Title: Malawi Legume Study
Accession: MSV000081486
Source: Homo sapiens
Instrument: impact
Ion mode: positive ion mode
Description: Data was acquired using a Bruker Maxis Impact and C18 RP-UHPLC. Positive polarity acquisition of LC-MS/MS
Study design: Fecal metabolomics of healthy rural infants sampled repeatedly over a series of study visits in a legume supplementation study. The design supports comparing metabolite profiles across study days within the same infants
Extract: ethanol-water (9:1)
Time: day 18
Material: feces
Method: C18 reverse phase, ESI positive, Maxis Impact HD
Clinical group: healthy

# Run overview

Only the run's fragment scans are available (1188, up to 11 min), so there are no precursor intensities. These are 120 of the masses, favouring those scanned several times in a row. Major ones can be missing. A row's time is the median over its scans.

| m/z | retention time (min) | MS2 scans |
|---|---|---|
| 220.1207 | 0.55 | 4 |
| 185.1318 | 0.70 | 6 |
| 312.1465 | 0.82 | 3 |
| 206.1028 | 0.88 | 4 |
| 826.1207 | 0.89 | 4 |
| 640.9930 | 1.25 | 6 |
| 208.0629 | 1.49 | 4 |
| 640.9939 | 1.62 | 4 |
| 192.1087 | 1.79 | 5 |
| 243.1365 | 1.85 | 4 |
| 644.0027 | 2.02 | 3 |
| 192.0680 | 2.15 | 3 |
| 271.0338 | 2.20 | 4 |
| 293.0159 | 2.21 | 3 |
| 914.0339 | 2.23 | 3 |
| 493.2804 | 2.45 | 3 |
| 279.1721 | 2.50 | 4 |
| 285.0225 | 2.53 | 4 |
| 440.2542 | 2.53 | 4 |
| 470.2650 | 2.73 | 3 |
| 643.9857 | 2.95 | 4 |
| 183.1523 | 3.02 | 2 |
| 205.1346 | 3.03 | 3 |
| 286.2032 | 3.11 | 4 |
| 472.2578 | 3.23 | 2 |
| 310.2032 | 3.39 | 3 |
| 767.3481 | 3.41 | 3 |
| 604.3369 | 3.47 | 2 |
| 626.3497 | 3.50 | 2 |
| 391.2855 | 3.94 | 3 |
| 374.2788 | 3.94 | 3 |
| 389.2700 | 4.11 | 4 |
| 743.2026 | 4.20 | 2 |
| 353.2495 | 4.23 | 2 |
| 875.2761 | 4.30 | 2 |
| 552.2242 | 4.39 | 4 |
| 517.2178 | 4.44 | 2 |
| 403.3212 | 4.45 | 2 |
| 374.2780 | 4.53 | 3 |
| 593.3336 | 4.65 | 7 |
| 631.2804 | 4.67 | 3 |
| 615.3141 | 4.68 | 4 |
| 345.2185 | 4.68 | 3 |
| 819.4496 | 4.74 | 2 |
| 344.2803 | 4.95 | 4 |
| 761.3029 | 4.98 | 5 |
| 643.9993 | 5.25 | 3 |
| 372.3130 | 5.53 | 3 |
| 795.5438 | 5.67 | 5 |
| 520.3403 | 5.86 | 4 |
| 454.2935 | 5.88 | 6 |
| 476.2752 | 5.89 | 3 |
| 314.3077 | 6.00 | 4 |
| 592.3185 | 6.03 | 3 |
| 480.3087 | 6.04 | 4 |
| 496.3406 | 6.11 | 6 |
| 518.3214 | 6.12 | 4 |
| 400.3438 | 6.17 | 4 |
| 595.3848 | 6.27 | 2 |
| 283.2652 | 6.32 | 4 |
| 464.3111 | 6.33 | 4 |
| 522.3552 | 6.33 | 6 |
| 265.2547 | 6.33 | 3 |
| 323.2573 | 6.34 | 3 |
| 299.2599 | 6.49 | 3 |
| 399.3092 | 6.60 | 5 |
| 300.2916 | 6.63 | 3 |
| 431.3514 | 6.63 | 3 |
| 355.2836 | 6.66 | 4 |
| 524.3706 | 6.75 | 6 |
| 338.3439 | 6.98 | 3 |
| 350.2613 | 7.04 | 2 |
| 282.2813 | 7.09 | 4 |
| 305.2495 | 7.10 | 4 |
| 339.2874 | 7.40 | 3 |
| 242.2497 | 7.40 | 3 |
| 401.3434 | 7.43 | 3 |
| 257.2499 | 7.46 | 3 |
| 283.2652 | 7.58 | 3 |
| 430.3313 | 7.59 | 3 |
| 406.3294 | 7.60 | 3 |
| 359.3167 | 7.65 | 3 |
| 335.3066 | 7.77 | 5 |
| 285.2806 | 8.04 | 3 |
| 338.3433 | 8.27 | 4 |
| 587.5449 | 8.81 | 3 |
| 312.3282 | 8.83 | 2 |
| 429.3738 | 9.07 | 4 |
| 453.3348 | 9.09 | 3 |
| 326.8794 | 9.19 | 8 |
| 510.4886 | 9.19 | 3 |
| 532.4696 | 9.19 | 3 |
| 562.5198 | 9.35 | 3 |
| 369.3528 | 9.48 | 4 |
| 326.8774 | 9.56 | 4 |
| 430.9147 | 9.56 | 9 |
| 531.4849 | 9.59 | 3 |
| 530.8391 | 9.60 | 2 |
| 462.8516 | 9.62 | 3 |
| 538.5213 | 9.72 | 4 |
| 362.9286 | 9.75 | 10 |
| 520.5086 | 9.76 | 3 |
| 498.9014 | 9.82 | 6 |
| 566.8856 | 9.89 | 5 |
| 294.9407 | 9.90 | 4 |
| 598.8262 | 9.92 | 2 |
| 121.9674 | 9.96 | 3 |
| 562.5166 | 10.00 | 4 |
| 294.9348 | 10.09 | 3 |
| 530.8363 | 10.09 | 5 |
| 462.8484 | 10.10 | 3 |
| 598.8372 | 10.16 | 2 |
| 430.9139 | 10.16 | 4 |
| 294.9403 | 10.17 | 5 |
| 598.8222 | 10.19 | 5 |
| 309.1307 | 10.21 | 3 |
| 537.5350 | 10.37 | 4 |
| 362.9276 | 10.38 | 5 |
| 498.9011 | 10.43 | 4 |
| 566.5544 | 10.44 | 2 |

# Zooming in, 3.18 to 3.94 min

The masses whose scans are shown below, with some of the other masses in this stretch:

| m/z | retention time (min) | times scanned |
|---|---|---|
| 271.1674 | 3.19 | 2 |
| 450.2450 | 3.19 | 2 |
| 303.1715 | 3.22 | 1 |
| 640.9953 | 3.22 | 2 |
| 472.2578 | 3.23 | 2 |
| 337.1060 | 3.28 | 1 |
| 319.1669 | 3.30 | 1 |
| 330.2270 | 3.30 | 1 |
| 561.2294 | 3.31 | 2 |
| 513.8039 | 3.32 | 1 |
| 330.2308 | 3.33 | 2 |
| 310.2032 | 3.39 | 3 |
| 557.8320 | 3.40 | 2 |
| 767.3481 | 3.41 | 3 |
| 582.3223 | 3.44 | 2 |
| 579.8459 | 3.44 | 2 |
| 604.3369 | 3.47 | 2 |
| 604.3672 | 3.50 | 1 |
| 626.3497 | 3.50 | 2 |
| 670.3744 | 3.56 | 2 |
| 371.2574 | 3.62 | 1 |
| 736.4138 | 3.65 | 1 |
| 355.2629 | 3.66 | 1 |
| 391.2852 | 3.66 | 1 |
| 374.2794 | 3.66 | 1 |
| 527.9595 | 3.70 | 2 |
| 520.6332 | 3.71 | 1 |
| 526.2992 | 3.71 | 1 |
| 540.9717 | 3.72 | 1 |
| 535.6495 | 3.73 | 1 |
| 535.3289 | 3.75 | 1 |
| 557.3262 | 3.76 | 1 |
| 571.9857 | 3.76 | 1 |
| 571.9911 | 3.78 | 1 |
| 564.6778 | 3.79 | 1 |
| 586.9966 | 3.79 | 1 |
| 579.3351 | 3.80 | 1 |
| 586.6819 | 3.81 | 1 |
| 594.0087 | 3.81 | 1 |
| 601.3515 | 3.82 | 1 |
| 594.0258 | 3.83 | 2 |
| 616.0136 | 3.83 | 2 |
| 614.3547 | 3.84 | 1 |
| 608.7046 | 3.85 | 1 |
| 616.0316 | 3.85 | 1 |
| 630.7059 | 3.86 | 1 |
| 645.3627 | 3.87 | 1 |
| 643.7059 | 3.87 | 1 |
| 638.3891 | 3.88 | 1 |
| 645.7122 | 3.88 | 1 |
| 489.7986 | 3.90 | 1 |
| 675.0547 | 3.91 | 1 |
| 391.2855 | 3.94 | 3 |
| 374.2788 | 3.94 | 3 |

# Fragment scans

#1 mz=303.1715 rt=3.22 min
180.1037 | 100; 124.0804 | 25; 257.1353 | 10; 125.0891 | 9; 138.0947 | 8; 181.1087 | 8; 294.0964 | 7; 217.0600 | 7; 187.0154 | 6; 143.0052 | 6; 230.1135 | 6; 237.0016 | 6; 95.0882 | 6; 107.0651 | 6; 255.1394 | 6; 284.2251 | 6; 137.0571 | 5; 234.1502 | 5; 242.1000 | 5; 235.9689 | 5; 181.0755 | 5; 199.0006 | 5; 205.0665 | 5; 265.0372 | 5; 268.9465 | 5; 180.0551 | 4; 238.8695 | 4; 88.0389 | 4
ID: Best ion formula, uncertain: C17H23N2O3+.

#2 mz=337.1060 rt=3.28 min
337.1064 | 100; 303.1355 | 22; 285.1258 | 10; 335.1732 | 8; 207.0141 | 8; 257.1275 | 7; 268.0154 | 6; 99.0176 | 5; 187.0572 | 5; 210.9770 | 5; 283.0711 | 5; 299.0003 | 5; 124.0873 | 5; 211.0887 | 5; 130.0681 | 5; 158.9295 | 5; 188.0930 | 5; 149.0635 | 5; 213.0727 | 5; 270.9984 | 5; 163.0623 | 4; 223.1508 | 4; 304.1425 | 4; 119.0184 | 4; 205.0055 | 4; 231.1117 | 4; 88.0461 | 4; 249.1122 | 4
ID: Best ion formula, uncertain: C18H18NaO5+. Another ion of the same compound would help confirm this.

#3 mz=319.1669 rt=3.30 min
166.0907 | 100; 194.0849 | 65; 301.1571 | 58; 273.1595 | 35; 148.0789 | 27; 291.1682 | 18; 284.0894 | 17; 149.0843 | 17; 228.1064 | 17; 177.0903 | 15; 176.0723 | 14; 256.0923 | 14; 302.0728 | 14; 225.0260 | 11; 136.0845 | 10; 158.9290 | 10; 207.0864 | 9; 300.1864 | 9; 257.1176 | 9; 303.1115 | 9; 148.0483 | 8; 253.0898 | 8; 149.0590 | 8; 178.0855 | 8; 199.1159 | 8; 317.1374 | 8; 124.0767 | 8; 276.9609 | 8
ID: Best ion formula, uncertain: C17H23N2O4+. This scan alone may not settle the call. Some main peaks are unassigned, so the spectrum may be mixed.

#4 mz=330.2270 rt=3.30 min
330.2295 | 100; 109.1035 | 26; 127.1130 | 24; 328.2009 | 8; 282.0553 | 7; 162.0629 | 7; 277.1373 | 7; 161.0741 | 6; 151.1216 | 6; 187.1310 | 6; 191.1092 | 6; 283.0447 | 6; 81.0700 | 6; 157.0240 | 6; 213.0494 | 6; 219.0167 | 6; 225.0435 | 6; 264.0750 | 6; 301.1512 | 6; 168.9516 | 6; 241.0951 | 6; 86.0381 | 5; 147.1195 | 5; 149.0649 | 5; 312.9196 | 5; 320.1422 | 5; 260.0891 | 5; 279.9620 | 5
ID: Best ion formula, uncertain: C17H32NO5+. This scan alone may not settle the call.

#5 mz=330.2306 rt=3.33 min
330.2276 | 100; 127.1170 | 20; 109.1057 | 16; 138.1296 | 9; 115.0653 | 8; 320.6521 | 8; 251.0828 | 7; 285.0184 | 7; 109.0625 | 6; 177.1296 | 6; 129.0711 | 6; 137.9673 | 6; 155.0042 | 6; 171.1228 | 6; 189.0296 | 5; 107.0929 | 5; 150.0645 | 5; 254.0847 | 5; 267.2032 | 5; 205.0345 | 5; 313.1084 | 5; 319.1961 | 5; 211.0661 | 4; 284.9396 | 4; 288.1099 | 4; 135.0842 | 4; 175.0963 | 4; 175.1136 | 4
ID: Best ion formula, uncertain: C17H32NO5+. This scan alone may not settle the call.

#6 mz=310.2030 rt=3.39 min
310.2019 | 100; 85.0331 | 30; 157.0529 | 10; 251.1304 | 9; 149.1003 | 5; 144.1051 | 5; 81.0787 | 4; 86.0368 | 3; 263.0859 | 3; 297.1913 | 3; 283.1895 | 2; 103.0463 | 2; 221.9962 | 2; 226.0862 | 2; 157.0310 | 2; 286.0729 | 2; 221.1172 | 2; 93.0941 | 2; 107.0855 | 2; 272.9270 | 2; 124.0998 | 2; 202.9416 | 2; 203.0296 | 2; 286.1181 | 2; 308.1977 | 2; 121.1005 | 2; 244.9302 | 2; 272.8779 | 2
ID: Best ion formula, uncertain: C17H28NO4+.

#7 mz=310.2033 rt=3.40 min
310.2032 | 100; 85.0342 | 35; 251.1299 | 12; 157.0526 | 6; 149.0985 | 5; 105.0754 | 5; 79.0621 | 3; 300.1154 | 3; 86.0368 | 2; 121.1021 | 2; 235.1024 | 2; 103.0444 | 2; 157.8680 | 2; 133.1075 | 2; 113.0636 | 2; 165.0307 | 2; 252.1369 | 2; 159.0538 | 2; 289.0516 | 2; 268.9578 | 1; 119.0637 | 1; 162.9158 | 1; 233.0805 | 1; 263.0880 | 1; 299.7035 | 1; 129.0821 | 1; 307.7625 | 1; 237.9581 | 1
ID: Best ion formula, uncertain: C17H28NO4+. This scan alone may not settle the call.

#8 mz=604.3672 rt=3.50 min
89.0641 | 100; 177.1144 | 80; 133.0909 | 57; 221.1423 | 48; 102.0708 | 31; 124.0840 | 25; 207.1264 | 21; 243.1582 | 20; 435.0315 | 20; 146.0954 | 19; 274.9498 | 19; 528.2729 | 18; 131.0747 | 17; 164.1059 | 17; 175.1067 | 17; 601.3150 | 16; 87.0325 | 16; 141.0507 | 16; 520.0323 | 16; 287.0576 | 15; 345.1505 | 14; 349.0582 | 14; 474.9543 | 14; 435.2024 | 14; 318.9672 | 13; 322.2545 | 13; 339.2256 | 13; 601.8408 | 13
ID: Best ion formula, uncertain: C30H54NO11+. This scan alone may not settle the call.

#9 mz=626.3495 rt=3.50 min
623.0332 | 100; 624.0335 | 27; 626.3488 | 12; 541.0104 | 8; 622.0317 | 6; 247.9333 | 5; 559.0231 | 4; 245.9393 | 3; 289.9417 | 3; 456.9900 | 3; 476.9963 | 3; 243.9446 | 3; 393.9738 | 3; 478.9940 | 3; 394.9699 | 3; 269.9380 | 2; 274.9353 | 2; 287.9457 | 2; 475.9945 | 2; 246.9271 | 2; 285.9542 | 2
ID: Best ion formula, uncertain: C30H53NNaO11+. Another ion of the same compound would help confirm this. Some main peaks are unassigned, so the spectrum may be mixed.

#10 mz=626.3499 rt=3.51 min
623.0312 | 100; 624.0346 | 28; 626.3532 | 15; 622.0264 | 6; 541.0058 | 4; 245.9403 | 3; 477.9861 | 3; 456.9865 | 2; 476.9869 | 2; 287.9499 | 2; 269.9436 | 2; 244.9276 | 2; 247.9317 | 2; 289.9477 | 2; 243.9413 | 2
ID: Best ion formula, uncertain: C30H53NNaO11+. Another ion of the same compound would help confirm this. Some main peaks are unassigned, so the spectrum may be mixed.

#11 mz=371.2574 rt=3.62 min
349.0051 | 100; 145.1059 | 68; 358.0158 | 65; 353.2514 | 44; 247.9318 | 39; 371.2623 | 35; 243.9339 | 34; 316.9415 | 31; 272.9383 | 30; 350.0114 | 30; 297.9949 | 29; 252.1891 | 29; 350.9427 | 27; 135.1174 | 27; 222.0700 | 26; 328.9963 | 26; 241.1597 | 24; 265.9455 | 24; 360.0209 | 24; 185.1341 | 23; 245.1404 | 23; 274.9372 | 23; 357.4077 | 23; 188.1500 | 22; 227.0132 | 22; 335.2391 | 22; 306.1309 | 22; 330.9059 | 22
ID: Best ion formula, uncertain: C24H35O3+. Some main peaks are unassigned, so the spectrum may be mixed.

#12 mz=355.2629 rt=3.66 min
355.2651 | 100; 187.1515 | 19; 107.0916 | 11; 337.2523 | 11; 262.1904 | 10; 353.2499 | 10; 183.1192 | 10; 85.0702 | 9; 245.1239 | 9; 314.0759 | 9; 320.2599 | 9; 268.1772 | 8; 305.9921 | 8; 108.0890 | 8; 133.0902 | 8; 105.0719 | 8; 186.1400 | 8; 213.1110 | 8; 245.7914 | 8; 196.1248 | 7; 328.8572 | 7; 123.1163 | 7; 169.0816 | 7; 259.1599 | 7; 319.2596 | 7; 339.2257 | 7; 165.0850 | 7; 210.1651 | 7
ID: Best ion formula, uncertain: C24H35O2+.

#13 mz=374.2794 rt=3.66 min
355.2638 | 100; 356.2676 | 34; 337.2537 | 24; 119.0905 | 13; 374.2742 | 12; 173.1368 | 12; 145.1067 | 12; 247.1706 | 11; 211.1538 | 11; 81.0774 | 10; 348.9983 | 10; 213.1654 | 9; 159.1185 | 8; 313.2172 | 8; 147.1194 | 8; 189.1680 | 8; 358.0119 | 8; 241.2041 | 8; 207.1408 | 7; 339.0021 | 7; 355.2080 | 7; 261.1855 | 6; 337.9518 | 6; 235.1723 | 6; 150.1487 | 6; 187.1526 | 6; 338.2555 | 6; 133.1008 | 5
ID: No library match. Tentative formulas, best first: C22H36N3O2+, score 0.74. Top candidate: [M+H]+ of C22H35N3O2. Assuming C22H36N3O2+: peaks explained: 313.2172 C21H29O2+, 261.1855 C17H25O2+, 247.1706 C16H23O2+, 213.1654 C16H21+, 133.1008 C10H13+.

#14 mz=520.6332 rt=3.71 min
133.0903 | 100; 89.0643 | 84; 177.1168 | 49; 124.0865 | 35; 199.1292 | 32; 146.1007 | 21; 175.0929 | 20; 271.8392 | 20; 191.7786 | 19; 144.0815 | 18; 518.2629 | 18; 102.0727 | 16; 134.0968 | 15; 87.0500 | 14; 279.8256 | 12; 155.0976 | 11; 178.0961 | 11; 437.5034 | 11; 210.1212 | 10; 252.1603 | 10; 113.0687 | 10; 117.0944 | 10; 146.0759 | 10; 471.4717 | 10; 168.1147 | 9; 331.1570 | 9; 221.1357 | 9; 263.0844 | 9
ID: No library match. No confident formula. Low-mass fragments fit 144.0815 C10H10N+, 134.0968 C9H12N+.

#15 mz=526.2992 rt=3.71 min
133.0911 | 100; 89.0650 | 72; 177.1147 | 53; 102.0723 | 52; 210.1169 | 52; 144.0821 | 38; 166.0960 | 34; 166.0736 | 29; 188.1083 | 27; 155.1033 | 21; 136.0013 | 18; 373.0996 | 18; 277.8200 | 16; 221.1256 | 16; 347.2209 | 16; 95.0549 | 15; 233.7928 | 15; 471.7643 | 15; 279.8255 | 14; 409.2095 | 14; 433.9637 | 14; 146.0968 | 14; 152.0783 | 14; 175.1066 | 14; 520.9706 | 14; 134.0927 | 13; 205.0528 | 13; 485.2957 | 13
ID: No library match. No confident formula. Low-mass fragments fit 146.0968 C10H12N+, 144.0821 C10H10N+.

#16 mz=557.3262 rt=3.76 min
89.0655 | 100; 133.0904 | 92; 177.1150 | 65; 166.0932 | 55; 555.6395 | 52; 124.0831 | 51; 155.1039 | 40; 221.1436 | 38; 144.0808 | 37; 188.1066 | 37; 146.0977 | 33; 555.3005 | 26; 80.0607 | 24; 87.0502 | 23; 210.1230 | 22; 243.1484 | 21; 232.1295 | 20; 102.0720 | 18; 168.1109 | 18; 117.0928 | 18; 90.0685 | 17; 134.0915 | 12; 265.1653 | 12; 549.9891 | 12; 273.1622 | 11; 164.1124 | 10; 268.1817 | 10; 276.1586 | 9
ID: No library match. No confident formula. Low-mass fragments fit 146.0977 C10H12N+, 144.0808 C10H10N+.

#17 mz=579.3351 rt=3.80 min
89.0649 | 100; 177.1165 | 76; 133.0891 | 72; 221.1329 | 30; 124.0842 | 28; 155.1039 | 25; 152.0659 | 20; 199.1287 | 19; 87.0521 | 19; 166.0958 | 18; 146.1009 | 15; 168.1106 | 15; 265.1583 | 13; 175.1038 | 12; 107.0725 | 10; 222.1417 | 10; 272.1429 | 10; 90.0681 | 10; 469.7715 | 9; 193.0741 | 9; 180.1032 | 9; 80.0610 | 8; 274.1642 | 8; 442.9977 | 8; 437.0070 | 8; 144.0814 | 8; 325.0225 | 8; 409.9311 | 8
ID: Best ion formula, uncertain: C28H51O12+. This scan alone may not settle the call. Some main peaks are unassigned, so the spectrum may be mixed.

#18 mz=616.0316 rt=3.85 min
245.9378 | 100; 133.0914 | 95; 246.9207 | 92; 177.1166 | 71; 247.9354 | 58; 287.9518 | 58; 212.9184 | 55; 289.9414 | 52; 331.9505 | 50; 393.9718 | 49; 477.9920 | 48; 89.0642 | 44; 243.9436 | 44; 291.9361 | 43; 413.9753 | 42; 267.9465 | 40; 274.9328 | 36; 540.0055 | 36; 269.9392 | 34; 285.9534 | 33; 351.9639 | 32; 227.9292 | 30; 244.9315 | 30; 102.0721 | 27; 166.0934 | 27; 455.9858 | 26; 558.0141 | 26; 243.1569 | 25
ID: Likely inorganic or metal-containing ion. This scan alone may not settle the call.

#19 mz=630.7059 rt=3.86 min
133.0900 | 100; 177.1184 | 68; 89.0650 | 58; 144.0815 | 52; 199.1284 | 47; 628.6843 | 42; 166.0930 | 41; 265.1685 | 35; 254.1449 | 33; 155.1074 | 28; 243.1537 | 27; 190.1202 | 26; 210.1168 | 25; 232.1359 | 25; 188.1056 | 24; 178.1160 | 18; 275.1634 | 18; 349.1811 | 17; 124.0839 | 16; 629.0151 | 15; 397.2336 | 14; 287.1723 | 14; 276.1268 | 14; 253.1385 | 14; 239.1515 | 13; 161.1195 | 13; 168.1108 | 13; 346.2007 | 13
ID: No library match. No confident formula. Low-mass fragments fit 155.1074 C9H15O2+, 144.0815 C10H10N+.

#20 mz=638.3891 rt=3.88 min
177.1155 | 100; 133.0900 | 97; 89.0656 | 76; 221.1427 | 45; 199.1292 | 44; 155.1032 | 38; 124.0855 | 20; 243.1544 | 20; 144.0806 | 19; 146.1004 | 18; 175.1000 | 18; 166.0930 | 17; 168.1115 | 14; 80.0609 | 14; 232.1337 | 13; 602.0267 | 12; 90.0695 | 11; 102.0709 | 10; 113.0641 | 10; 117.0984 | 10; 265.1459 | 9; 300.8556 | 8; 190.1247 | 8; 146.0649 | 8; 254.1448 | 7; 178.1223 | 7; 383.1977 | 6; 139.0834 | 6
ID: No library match. No confident formula. Low-mass fragments fit 144.0806 C10H10N+.

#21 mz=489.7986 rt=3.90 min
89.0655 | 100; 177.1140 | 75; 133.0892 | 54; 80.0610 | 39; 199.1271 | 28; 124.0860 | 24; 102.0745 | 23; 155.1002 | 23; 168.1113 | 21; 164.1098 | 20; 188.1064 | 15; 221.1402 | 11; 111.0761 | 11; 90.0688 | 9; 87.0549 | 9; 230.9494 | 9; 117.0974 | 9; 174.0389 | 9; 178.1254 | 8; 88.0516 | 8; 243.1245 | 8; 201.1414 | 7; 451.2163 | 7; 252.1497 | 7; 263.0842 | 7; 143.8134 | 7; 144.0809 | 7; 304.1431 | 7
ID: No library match. No confident formula. Low-mass fragments fit 144.0809 C10H10N+, 87.0549 C3H7N2O+.

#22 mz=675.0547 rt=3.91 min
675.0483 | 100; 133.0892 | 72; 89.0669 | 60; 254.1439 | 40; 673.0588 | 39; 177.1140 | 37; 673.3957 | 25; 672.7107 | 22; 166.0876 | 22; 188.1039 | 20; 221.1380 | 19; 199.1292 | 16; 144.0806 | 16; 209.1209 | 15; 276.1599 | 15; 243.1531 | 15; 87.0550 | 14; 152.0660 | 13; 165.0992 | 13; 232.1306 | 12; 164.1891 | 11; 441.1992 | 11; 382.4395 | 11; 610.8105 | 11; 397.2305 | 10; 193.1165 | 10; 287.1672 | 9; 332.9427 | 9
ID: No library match. No confident formula. Low-mass fragments fit 166.0876 C9H12NO2+, 144.0806 C10H10N+, 87.0550 C3H7N2O+.

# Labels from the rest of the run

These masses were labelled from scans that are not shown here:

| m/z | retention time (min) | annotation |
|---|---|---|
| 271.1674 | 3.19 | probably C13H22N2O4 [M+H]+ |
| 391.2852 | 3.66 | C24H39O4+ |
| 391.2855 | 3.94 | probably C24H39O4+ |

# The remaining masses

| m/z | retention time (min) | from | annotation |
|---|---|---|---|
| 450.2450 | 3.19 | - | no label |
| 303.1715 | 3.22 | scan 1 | tentatively C17H23N2O3+ |
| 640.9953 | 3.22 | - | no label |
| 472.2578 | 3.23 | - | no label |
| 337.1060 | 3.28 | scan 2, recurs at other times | tentatively C18H18NaO5+ (perhaps background, or a peak's tail) |
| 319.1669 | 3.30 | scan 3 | tentatively C17H23N2O4+ (the spectrum may be mixed) |
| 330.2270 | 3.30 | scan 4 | tentatively C17H32NO5+ |
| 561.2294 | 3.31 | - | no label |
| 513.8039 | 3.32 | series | probably an ethoxylated polymer, in a series 44.026 Da apart in neutral mass |
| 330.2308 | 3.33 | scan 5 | tentatively C17H32NO5+ |
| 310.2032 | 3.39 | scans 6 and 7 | tentatively C17H28NO4+ |
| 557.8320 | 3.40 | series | probably an ethoxylated polymer, in a series 44.026 Da apart in neutral mass |
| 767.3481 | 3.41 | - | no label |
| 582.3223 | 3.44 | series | probably an ethoxylated polymer, in a series 44.026 Da apart in neutral mass |
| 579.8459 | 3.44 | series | probably an ethoxylated polymer, in a series 44.026 Da apart in neutral mass |
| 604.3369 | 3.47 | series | probably an ethoxylated polymer, in a series 44.026 Da apart in neutral mass |
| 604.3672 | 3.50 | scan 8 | tentatively C30H54NO11+ |
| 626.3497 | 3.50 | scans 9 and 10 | tentatively C30H53NNaO11+ (the spectrum may be mixed), in a PEG-type series, so probably a contaminant |
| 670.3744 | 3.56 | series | probably an ethoxylated polymer, in a series 44.026 Da apart in neutral mass |
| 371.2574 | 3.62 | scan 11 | tentatively C24H35O3+ (the spectrum may be mixed) |
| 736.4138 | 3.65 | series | probably an ethoxylated polymer, in a series 44.026 Da apart in neutral mass |
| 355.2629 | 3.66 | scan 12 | tentatively C24H35O2+ |
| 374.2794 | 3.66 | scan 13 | no label |
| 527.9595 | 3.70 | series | probably an ethoxylated polymer, in a series 44.026 Da apart in neutral mass |
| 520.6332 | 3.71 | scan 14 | no label |
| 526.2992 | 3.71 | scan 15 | no label |
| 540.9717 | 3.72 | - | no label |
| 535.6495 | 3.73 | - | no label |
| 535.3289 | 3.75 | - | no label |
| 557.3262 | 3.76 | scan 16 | no label |
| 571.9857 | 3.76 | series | probably an ethoxylated polymer, in a series 44.026 Da apart in neutral mass |
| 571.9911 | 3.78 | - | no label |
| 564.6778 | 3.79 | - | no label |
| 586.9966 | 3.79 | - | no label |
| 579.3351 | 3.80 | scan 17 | tentatively C28H51O12+ (the spectrum may be mixed) |
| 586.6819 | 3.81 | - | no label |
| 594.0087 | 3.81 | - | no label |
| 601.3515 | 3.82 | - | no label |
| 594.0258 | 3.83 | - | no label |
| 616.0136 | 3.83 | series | probably an ethoxylated polymer, in a series 44.026 Da apart in neutral mass |
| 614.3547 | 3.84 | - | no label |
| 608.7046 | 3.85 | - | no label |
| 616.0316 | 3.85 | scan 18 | probably an inorganic or metal-containing ion |
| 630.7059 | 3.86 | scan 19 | no label |
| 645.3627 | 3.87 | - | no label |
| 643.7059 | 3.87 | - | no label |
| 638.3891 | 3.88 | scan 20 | no label |
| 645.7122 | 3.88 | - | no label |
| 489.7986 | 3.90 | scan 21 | no label |
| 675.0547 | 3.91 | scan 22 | no label |
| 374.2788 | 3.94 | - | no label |